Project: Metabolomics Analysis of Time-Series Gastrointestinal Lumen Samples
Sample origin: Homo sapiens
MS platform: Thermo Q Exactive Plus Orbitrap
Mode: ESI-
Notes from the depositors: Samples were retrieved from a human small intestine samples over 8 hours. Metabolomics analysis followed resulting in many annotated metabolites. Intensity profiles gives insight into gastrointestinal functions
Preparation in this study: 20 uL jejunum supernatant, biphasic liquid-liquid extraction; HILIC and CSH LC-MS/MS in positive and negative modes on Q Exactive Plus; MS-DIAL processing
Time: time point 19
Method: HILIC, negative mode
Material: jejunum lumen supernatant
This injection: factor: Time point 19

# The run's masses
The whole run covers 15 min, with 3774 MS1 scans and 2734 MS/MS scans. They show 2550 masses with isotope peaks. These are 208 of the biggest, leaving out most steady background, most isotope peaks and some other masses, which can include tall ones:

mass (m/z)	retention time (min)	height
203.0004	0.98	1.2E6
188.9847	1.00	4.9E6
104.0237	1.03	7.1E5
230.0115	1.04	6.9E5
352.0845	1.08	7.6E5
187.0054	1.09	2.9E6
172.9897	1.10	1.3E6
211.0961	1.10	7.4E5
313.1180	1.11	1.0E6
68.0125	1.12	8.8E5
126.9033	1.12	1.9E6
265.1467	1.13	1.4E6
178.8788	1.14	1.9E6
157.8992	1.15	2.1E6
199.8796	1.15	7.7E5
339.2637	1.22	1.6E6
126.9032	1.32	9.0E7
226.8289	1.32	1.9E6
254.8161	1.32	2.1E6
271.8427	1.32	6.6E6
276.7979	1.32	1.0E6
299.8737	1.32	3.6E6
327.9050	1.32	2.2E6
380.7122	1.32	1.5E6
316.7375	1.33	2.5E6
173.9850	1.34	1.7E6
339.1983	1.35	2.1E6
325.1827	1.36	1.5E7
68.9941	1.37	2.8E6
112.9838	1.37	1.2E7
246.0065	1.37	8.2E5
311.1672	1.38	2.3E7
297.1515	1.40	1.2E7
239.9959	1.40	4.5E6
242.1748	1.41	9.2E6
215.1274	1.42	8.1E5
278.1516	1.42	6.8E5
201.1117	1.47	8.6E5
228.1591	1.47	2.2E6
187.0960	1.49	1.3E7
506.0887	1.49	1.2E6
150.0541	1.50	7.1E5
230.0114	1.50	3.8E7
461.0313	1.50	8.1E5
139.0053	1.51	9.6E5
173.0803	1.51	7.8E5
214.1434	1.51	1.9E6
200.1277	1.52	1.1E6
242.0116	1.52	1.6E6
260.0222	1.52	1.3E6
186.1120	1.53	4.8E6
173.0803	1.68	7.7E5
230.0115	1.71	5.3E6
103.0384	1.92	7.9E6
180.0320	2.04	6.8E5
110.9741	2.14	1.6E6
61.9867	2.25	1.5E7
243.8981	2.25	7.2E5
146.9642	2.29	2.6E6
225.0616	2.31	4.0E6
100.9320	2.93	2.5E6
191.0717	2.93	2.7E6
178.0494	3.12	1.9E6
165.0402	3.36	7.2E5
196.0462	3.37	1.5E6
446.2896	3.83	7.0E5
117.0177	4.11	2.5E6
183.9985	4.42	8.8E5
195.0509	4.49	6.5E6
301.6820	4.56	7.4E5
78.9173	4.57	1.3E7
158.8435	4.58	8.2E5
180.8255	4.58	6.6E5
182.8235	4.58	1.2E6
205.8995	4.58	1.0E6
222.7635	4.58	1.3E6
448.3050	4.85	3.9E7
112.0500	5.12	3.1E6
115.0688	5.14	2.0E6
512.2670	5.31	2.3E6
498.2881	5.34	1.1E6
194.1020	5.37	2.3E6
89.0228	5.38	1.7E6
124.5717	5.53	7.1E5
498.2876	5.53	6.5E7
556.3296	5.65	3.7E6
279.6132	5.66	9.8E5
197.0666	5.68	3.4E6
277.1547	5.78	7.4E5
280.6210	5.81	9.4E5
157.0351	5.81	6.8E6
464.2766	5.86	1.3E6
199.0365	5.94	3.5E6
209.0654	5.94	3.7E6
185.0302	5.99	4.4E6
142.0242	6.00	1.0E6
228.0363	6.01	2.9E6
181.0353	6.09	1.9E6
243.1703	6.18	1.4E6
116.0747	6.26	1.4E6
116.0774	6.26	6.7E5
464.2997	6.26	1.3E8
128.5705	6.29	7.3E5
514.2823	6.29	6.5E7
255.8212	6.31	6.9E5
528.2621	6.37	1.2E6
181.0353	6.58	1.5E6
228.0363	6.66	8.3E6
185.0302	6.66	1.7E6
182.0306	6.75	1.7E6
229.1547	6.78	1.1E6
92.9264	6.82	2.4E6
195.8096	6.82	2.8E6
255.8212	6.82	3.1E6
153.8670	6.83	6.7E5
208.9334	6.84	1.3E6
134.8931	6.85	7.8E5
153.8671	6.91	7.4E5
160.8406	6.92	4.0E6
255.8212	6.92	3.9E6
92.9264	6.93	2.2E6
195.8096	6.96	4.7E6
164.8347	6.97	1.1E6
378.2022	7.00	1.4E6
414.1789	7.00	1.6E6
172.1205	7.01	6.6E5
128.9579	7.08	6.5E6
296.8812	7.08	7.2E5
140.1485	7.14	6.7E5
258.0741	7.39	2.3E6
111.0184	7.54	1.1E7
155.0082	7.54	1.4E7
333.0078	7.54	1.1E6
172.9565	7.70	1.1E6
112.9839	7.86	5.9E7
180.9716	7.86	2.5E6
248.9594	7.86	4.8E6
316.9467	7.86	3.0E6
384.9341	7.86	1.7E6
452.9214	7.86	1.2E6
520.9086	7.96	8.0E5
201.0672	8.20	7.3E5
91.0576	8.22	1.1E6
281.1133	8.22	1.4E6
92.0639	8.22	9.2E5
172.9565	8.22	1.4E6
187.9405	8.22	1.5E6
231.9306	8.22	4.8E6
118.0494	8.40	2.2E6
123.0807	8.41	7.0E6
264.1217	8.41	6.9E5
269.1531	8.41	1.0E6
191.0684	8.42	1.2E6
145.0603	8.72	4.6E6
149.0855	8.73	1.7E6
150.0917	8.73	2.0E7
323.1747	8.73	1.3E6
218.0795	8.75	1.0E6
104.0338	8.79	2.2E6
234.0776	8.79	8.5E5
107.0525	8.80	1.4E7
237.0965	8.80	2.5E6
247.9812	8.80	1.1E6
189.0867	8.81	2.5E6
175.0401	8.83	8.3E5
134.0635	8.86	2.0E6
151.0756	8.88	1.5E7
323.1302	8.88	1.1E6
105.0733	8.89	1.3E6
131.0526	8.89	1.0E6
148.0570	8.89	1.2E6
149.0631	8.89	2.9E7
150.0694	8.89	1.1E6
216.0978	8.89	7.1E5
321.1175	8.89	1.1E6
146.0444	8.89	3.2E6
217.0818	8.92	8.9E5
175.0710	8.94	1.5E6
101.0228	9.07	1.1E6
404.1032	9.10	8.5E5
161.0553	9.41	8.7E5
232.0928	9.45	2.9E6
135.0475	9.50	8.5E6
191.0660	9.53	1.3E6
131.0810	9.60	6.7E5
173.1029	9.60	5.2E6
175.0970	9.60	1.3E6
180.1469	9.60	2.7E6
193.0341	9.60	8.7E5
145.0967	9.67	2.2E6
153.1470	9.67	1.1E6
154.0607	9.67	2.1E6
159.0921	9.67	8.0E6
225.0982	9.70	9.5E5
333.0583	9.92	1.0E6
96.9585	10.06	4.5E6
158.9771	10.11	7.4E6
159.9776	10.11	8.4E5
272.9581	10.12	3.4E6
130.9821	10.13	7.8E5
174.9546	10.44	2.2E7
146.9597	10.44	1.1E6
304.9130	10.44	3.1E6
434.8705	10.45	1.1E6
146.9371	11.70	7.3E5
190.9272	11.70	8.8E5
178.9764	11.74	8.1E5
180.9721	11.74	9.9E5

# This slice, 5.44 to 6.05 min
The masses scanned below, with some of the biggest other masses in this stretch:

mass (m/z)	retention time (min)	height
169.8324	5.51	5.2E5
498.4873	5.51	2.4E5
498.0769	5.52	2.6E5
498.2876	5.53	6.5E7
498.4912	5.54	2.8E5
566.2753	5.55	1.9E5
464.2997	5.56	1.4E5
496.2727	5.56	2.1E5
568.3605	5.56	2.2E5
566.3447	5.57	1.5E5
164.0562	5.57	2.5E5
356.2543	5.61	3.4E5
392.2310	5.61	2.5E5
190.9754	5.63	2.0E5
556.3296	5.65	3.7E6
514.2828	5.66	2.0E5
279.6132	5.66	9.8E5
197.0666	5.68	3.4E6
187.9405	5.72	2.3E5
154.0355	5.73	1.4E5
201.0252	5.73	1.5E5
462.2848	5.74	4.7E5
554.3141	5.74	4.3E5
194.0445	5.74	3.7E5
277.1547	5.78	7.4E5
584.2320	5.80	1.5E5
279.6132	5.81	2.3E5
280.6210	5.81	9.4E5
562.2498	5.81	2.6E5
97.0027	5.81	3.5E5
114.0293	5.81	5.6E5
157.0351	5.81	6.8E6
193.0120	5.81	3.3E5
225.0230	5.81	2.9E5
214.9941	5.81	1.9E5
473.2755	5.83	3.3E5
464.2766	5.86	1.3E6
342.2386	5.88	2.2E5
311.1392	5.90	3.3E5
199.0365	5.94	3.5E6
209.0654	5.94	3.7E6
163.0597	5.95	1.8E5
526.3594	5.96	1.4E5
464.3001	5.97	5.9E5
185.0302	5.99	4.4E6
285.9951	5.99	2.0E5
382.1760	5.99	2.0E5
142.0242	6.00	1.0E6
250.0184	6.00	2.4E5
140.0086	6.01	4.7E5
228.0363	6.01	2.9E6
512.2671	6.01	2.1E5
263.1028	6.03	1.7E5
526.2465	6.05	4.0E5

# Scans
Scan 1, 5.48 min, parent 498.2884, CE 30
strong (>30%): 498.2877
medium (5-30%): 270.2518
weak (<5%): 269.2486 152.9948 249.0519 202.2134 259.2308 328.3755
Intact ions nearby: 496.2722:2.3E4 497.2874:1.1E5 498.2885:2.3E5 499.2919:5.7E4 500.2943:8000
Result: Tentative composition C26H44NO6S-. A better scan would help confirm this.
Structure candidates for C26H45NO6S [M-H]-, most likely first:
19% Taurodeoxycholic acid, CC(CCC(=O)NCCS(=O)(=O)O)C1CCC2C3CCC4CC(O)CCC4(C)C3CC(O)C12C
81% other
Peak formulas, by exact mass:
m/z 498.2877 precursor
m/z 269.2486 C17H33O2-
m/z 202.2134 C12H28NO-

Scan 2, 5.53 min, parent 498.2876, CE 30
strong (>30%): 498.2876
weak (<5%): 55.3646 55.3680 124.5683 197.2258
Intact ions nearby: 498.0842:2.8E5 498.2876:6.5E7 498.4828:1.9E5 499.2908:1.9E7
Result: Tentative composition C26H44NO6S-. A better scan would help confirm this.

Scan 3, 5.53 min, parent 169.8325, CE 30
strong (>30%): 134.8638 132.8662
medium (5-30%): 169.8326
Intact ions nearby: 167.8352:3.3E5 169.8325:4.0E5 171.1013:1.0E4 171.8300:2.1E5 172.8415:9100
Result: Likely inorganic or metal-containing ion. A better scan would help confirm this.

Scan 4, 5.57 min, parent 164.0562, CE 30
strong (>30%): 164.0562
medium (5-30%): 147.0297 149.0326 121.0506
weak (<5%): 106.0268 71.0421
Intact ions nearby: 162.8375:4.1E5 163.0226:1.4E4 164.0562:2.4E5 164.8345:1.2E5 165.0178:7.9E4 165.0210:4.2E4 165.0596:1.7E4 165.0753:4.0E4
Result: Tentatively 7-MeG, Cn1cnc2nc(N)nc(O)c21 (C6H7N5O, [M-H]-).
Structure candidates for C6H7N5O [M-H]-, most likely first:
51% 7-MeG, Cn1cnc2nc(N)nc(O)c21
6% 9-Methylguanine, Cn1cnc2c(O)nc(N)nc21
4% 3-Methyl-guanine, Cn1c(N)nc(=O)c2[nH]cnc21
39% other
Peak formulas, by exact mass:
m/z 164.0562 precursor
m/z 121.0506 C5H5N4-

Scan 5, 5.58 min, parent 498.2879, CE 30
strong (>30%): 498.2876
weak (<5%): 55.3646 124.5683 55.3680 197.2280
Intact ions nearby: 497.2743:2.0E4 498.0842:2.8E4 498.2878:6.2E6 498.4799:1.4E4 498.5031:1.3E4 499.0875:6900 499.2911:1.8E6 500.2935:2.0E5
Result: Tentative composition C26H44NO6S-. A better scan would help confirm this.

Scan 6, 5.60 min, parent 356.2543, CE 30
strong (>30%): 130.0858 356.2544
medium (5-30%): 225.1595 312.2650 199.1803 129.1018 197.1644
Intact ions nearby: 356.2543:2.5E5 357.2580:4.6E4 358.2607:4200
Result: The ion is C18H34N3O4-.
Peak formulas, by exact mass:
m/z 356.2544 precursor
m/z 312.2650 C17H34N3O2-
m/z 225.1595 C12H21N2O2-
m/z 199.1803 C11H23N2O-
m/z 197.1644 C11H21N2O-
m/z 130.0858 C6H12NO2-
m/z 129.1018 C6H13N2O-

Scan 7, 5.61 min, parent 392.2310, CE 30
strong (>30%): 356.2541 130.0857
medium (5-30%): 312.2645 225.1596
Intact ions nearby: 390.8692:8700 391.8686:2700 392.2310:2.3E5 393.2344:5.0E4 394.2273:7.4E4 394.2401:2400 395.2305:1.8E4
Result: Likely formula C18H35N3O4 ([M+Cl]-, ion C18H35ClN3O4-). Another ion of the same compound would help confirm this.
Peak formulas, by exact mass:
m/z 356.2541 C18H34N3O4-
m/z 312.2645 C17H34N3O2-
m/z 225.1596 C12H21N2O2-
m/z 130.0857 C6H12NO2-

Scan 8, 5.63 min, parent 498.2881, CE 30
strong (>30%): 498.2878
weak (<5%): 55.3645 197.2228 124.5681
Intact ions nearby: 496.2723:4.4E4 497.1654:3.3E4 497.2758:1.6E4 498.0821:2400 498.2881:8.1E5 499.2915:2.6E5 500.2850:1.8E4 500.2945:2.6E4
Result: Tentative composition C26H44NO6S-. A better scan would help confirm this.

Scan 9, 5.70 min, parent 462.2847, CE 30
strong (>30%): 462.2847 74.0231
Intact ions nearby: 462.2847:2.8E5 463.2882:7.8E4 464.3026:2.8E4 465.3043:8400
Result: Likely formula C26H41NO6 ([M-H]-, ion C26H40NO6-). Class: Steroids and steroid derivatives.
Peak formulas, by exact mass:
m/z 462.2847 precursor
m/z 74.0231 C2H4NO2-

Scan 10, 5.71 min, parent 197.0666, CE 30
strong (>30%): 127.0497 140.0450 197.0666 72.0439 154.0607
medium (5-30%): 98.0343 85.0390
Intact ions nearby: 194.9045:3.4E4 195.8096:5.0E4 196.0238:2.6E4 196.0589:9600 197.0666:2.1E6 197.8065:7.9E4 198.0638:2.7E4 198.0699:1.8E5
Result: [M-H]-, C7H10N4O3, CC(=O)Nc1c(N)[nH]c(=O)n(C)c1=O, 5-Acetylamino-6-amino-3-methyluracil [level 2]. Compound class: Organonitrogen compounds.
Peak formulas, by exact mass:
m/z 197.0666 precursor
m/z 154.0607 C6H8N3O2-
m/z 140.0450 C5H6N3O2- from *c1c(N)[nH]c(=O)n(C)c1=O
m/z 127.0497 C5H7N2O2-
m/z 98.0343 C3H4N3O-
m/z 85.0390 C3H5N2O-
m/z 72.0439 C3H6NO-

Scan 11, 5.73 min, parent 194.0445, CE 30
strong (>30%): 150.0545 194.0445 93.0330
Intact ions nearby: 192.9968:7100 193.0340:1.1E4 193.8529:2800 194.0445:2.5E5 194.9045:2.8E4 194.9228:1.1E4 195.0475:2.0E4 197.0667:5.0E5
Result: Likely formula C9H9NO4 ([M-H]-, ion C9H8NO4-). A better scan would help confirm this.
Peak formulas, by exact mass:
m/z 194.0445 precursor
m/z 150.0545 C8H8NO2-
m/z 93.0330 C6H5O-

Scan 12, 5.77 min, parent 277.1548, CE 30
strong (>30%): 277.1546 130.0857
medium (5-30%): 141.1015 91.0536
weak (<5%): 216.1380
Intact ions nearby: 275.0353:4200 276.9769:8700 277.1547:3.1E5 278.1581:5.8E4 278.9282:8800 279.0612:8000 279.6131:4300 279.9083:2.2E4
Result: Tentatively H-Phe-Leu-OH, CC(C)CC(NC(=O)C(N)Cc1ccccc1)C(=O)O or a related isomer (C15H22N2O3, [M-H]-).
Structure candidates for C15H22N2O3 [M-H]-, most likely first:
18% H-Phe-Leu-OH, CC(C)CC(NC(=O)C(N)Cc1ccccc1)C(=O)O
12% Phenylalanylisoleucine, CCC(C)C(NC(=O)C(N)Cc1ccccc1)C(=O)O
70% other
Peak formulas, by exact mass:
m/z 277.1546 precursor
m/z 216.1380 C14H18NO-
m/z 141.1015 C7H13N2O-
m/z 130.0857 C6H12NO2-
m/z 91.0536 C7H7-

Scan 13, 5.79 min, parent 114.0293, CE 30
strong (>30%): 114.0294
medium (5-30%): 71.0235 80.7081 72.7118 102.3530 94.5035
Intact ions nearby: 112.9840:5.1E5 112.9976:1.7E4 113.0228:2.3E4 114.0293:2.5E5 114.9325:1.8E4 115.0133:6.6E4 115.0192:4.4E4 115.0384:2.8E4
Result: Tentative composition C3H4N3O2-. May be an in-source fragment.

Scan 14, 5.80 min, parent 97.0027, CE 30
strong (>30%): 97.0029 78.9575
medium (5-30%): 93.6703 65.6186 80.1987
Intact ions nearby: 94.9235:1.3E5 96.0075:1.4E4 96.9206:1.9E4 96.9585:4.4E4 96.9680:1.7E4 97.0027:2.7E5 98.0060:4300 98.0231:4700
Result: Tentative composition C3HN2O2-. May be an in-source fragment.

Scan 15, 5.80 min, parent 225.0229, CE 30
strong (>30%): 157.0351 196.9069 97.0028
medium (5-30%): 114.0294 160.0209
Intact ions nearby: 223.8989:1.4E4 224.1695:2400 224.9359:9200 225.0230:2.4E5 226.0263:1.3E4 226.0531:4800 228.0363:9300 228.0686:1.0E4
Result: Tentatively Allantoin, NC(=O)NC1N=C(O)N=C1O or a related isomer (C4H6N4O3, [M-H+HCOONa]-). Another ion of the same compound would help confirm this.
Peak formulas, by exact mass:
m/z 157.0351 C4H5N4O3-
m/z 114.0294 C3H4N3O2-
m/z 97.0028 C3HN2O2-

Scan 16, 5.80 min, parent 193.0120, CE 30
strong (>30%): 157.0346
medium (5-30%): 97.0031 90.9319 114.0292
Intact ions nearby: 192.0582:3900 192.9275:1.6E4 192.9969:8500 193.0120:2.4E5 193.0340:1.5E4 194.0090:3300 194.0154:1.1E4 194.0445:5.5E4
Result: Elutes with scan 15, and the two masses fit one molecule, C4H6N4O3, as [M-H+HCOONa]- there and [M+Cl]- here. Tentatively Allantoin, NC(=O)NC1N=C(O)N=C1O or a related isomer (C4H6N4O3, [M+Cl]-). Another ion of the same compound would help confirm this.
Peak formulas, by exact mass:
m/z 157.0346 C4H5N4O3-
m/z 114.0292 C3H4N3O2-
m/z 97.0031 C3HN2O2-

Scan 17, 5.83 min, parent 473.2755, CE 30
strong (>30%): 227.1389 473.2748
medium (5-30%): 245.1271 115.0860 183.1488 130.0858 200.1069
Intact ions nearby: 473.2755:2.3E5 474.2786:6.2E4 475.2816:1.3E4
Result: Likely formula C25H38N4O5 ([M-H]-, ion C25H37N4O5-).
Structure candidates for C25H38N4O5 [M-H]-, most likely first:
10% CC(C)CC(NC(=O)C1CCCN1C(=O)C(Cc1ccccc1)NC(=O)C(N)C(C)C)C(=O)O (in silico)
9% CCC(C)C(NC(=O)C1CCCN1C(=O)C(Cc1ccccc1)NC(=O)C(N)C(C)C)C(=O)O (in silico)
81% other
Peak formulas, by exact mass:
m/z 473.2748 precursor
m/z 245.1271 C14H17N2O2-
m/z 200.1069 C13H14NO-
m/z 183.1488 C10H19N2O-
m/z 130.0858 C6H12NO2-
m/z 115.0860 C5H11N2O-

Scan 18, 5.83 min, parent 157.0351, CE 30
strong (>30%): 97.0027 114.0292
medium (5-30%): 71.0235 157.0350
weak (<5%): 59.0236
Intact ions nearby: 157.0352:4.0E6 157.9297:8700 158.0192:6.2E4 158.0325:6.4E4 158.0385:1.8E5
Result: Appears at about the same time as scan 15, and the two masses fit one molecule, C4H6N4O3, as [M-H+HCOONa]- there and [M-H]- here. C4H6N4O3, seen as [M-H]-. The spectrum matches Allantoin, NC(=O)NC1NC(=O)NC1=O (MSI level 2). The spectrum does not separate it from allantonin (NC(=O)Nc1[nH]c(=O)[nH]c1O). Belongs to Organoheterocyclic compounds > Azoles.
Peak formulas, by exact mass:
m/z 157.0350 precursor
m/z 114.0292 C3H4N3O2-
m/z 97.0027 C3HN2O2-
m/z 71.0235 C2H3N2O-

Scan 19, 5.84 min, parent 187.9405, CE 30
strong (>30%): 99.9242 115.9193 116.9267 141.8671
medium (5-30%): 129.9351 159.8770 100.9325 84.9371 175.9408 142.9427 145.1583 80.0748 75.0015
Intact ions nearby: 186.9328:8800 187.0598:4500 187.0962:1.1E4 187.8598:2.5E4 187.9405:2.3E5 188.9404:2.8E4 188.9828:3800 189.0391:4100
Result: Likely inorganic or metal-containing ion.

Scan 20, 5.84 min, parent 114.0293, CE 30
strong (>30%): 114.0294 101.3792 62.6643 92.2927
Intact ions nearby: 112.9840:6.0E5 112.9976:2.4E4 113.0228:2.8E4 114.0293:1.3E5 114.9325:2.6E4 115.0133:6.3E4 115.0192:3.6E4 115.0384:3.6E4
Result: Appears at about the same time as scan 18, whose fragments include this mass, so it may be a piece broken off in the ion source. Going by this scan only: Tentative composition C3H4N3O2-. May be an in-source fragment. Some main peaks are unassigned, so the spectrum may be mixed.

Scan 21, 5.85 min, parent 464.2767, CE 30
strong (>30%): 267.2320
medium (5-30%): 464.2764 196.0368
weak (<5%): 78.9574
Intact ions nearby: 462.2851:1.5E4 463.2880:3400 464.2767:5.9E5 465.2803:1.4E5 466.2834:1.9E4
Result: LPE 17:1, C22H44NO7P, [M-H]-; lysophosphatidylethanolamine by its class-specific fragments.
Peak formulas, by exact mass:
m/z 464.2764 precursor
m/z 267.2320 C17H31O2-
m/z 78.9574 O3P-

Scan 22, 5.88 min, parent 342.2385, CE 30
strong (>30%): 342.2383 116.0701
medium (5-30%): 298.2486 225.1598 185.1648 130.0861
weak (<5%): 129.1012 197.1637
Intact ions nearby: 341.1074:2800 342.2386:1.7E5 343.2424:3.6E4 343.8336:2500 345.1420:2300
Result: The ion is C17H32N3O4-.
Peak formulas, by exact mass:
m/z 342.2383 precursor
m/z 298.2486 C16H32N3O2-
m/z 225.1598 C12H21N2O2-
m/z 197.1637 C11H21N2O-
m/z 185.1648 C10H21N2O-
m/z 130.0861 C6H12NO2-
m/z 129.1012 C6H13N2O-
m/z 116.0701 C5H10NO2-

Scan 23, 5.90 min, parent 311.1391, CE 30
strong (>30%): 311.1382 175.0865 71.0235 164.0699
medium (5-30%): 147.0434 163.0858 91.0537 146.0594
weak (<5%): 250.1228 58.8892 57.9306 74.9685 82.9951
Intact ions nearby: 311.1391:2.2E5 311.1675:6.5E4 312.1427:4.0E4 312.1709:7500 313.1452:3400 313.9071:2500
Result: The ion is C18H19N2O3-. Class: Carboxylic acids and derivatives.
Peak formulas, by exact mass:
m/z 311.1382 precursor
m/z 250.1228 C17H16NO-
m/z 175.0865 C10H11N2O-
m/z 164.0699 C9H10NO2-
m/z 163.0858 C9H11N2O-
m/z 147.0434 C9H7O2-
m/z 146.0594 C9H8NO-
m/z 91.0537 C7H7-
m/z 71.0235 C2H3N2O-

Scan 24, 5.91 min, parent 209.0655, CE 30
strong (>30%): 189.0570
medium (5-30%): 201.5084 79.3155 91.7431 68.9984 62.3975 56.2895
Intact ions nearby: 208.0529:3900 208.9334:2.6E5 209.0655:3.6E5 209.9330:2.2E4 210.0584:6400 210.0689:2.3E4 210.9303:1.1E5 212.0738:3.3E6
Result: The ion is C7H13O7-. A better scan would help confirm this. Some main peaks are unassigned, so the spectrum may be mixed.

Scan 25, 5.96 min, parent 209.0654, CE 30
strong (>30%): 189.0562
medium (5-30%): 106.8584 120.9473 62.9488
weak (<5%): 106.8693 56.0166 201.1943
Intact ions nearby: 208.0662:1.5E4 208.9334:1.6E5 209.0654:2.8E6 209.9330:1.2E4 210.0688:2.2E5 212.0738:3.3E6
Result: The ion is C7H13O7-. A better scan would help confirm this. Some main peaks are unassigned, so the spectrum may be mixed.

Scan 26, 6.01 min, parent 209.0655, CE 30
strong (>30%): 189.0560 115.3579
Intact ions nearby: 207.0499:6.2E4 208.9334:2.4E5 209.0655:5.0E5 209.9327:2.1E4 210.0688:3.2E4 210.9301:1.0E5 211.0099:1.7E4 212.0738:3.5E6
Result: The ion is C7H13O7-. A better scan would help confirm this. Some main peaks are unassigned, so the spectrum may be mixed.

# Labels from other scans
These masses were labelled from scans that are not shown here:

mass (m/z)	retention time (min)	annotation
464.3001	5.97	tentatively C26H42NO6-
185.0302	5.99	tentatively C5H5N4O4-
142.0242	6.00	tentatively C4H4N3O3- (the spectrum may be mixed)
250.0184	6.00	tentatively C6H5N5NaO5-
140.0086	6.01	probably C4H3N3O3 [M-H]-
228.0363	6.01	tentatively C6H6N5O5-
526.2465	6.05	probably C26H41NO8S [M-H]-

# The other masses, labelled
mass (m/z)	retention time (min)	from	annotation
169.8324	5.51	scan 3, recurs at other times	probably an inorganic or metal-containing ion (perhaps background, or a peak's tail)
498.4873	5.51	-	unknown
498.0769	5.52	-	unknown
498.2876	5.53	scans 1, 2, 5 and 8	tentatively C26H44NO6S-
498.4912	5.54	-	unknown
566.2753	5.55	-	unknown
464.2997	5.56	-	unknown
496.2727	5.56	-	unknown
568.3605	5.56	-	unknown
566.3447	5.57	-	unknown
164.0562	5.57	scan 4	tentatively 7-MeG, C6H7N5O [M-H]-
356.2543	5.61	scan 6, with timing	probably [M-H]- of the molecule that gives 392.2310 (C18H35N3O4)
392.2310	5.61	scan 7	probably C18H35N3O4 [M+Cl]-
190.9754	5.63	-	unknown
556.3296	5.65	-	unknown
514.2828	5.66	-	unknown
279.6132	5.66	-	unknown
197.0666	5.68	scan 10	putatively 5-Acetylamino-6-amino-3-methyluracil, C7H10N4O3 [M-H]-
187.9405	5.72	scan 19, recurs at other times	probably an inorganic or metal-containing ion (perhaps background, or a peak's tail)
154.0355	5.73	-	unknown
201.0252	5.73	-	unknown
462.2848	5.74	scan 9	probably C26H41NO6 [M-H]-
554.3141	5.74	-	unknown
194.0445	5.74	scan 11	probably C9H9NO4 [M-H]-
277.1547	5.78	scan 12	tentatively H-Phe-Leu-OH or an isomer, C15H22N2O3 [M-H]-
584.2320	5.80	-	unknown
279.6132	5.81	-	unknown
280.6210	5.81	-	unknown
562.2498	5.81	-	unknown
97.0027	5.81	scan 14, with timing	C3HN2O2-, probably an in-source fragment of the molecule that gives 157.0351 (putatively Allantoin or an isomer)
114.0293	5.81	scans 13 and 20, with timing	C3H4N3O2-, probably an in-source fragment of the molecule that gives 157.0351 (putatively Allantoin or an isomer)
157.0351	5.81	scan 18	putatively Allantoin or an isomer, C4H6N4O3 [M-H]-
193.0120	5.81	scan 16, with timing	probably [M+Cl]- of the molecule that gives 157.0351 (putatively Allantoin or an isomer)
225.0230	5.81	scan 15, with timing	probably [M-H+HCOONa]- of the molecule that gives 157.0351 (putatively Allantoin or an isomer)
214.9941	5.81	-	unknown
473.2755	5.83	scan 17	probably C25H38N4O5 [M-H]-
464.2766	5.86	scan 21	LPE 17:1, C22H44NO7P [M-H]-
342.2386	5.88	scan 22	C17H32N3O4-
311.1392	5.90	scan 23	C18H19N2O3-
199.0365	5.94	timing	probably [M+Cl]- of the molecule that gives 209.0654 (C6H12O5)
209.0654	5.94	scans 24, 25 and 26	probably C7H13O7- (the spectrum may be mixed), which with 163.0597 and 199.0365 fits [M+HCOO]- of C6H12O5
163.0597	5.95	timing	probably [M-H]- of the molecule that gives 209.0654 (C6H12O5)
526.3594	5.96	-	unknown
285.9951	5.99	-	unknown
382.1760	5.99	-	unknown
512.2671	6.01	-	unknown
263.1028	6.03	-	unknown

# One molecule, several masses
- At 5.61 min, 2 masses probably come from one molecule, C18H35N3O4: 392.2310 [M+Cl]- and 356.2543 [M-H]-.
- At 5.81 min, 5 masses probably come from one molecule, putatively Allantoin or an isomer (C4H6N4O3): 157.0351 [M-H]-, 193.0120 [M+Cl]-, 225.0230 [M-H+HCOONa]-, 97.0027 fragment and 114.0293 fragment.
- At 5.94 min, 3 masses probably come from one molecule, C6H12O5: 209.0654 [M+HCOO]-, 163.0597 [M-H]- and 199.0365 [M+Cl]-.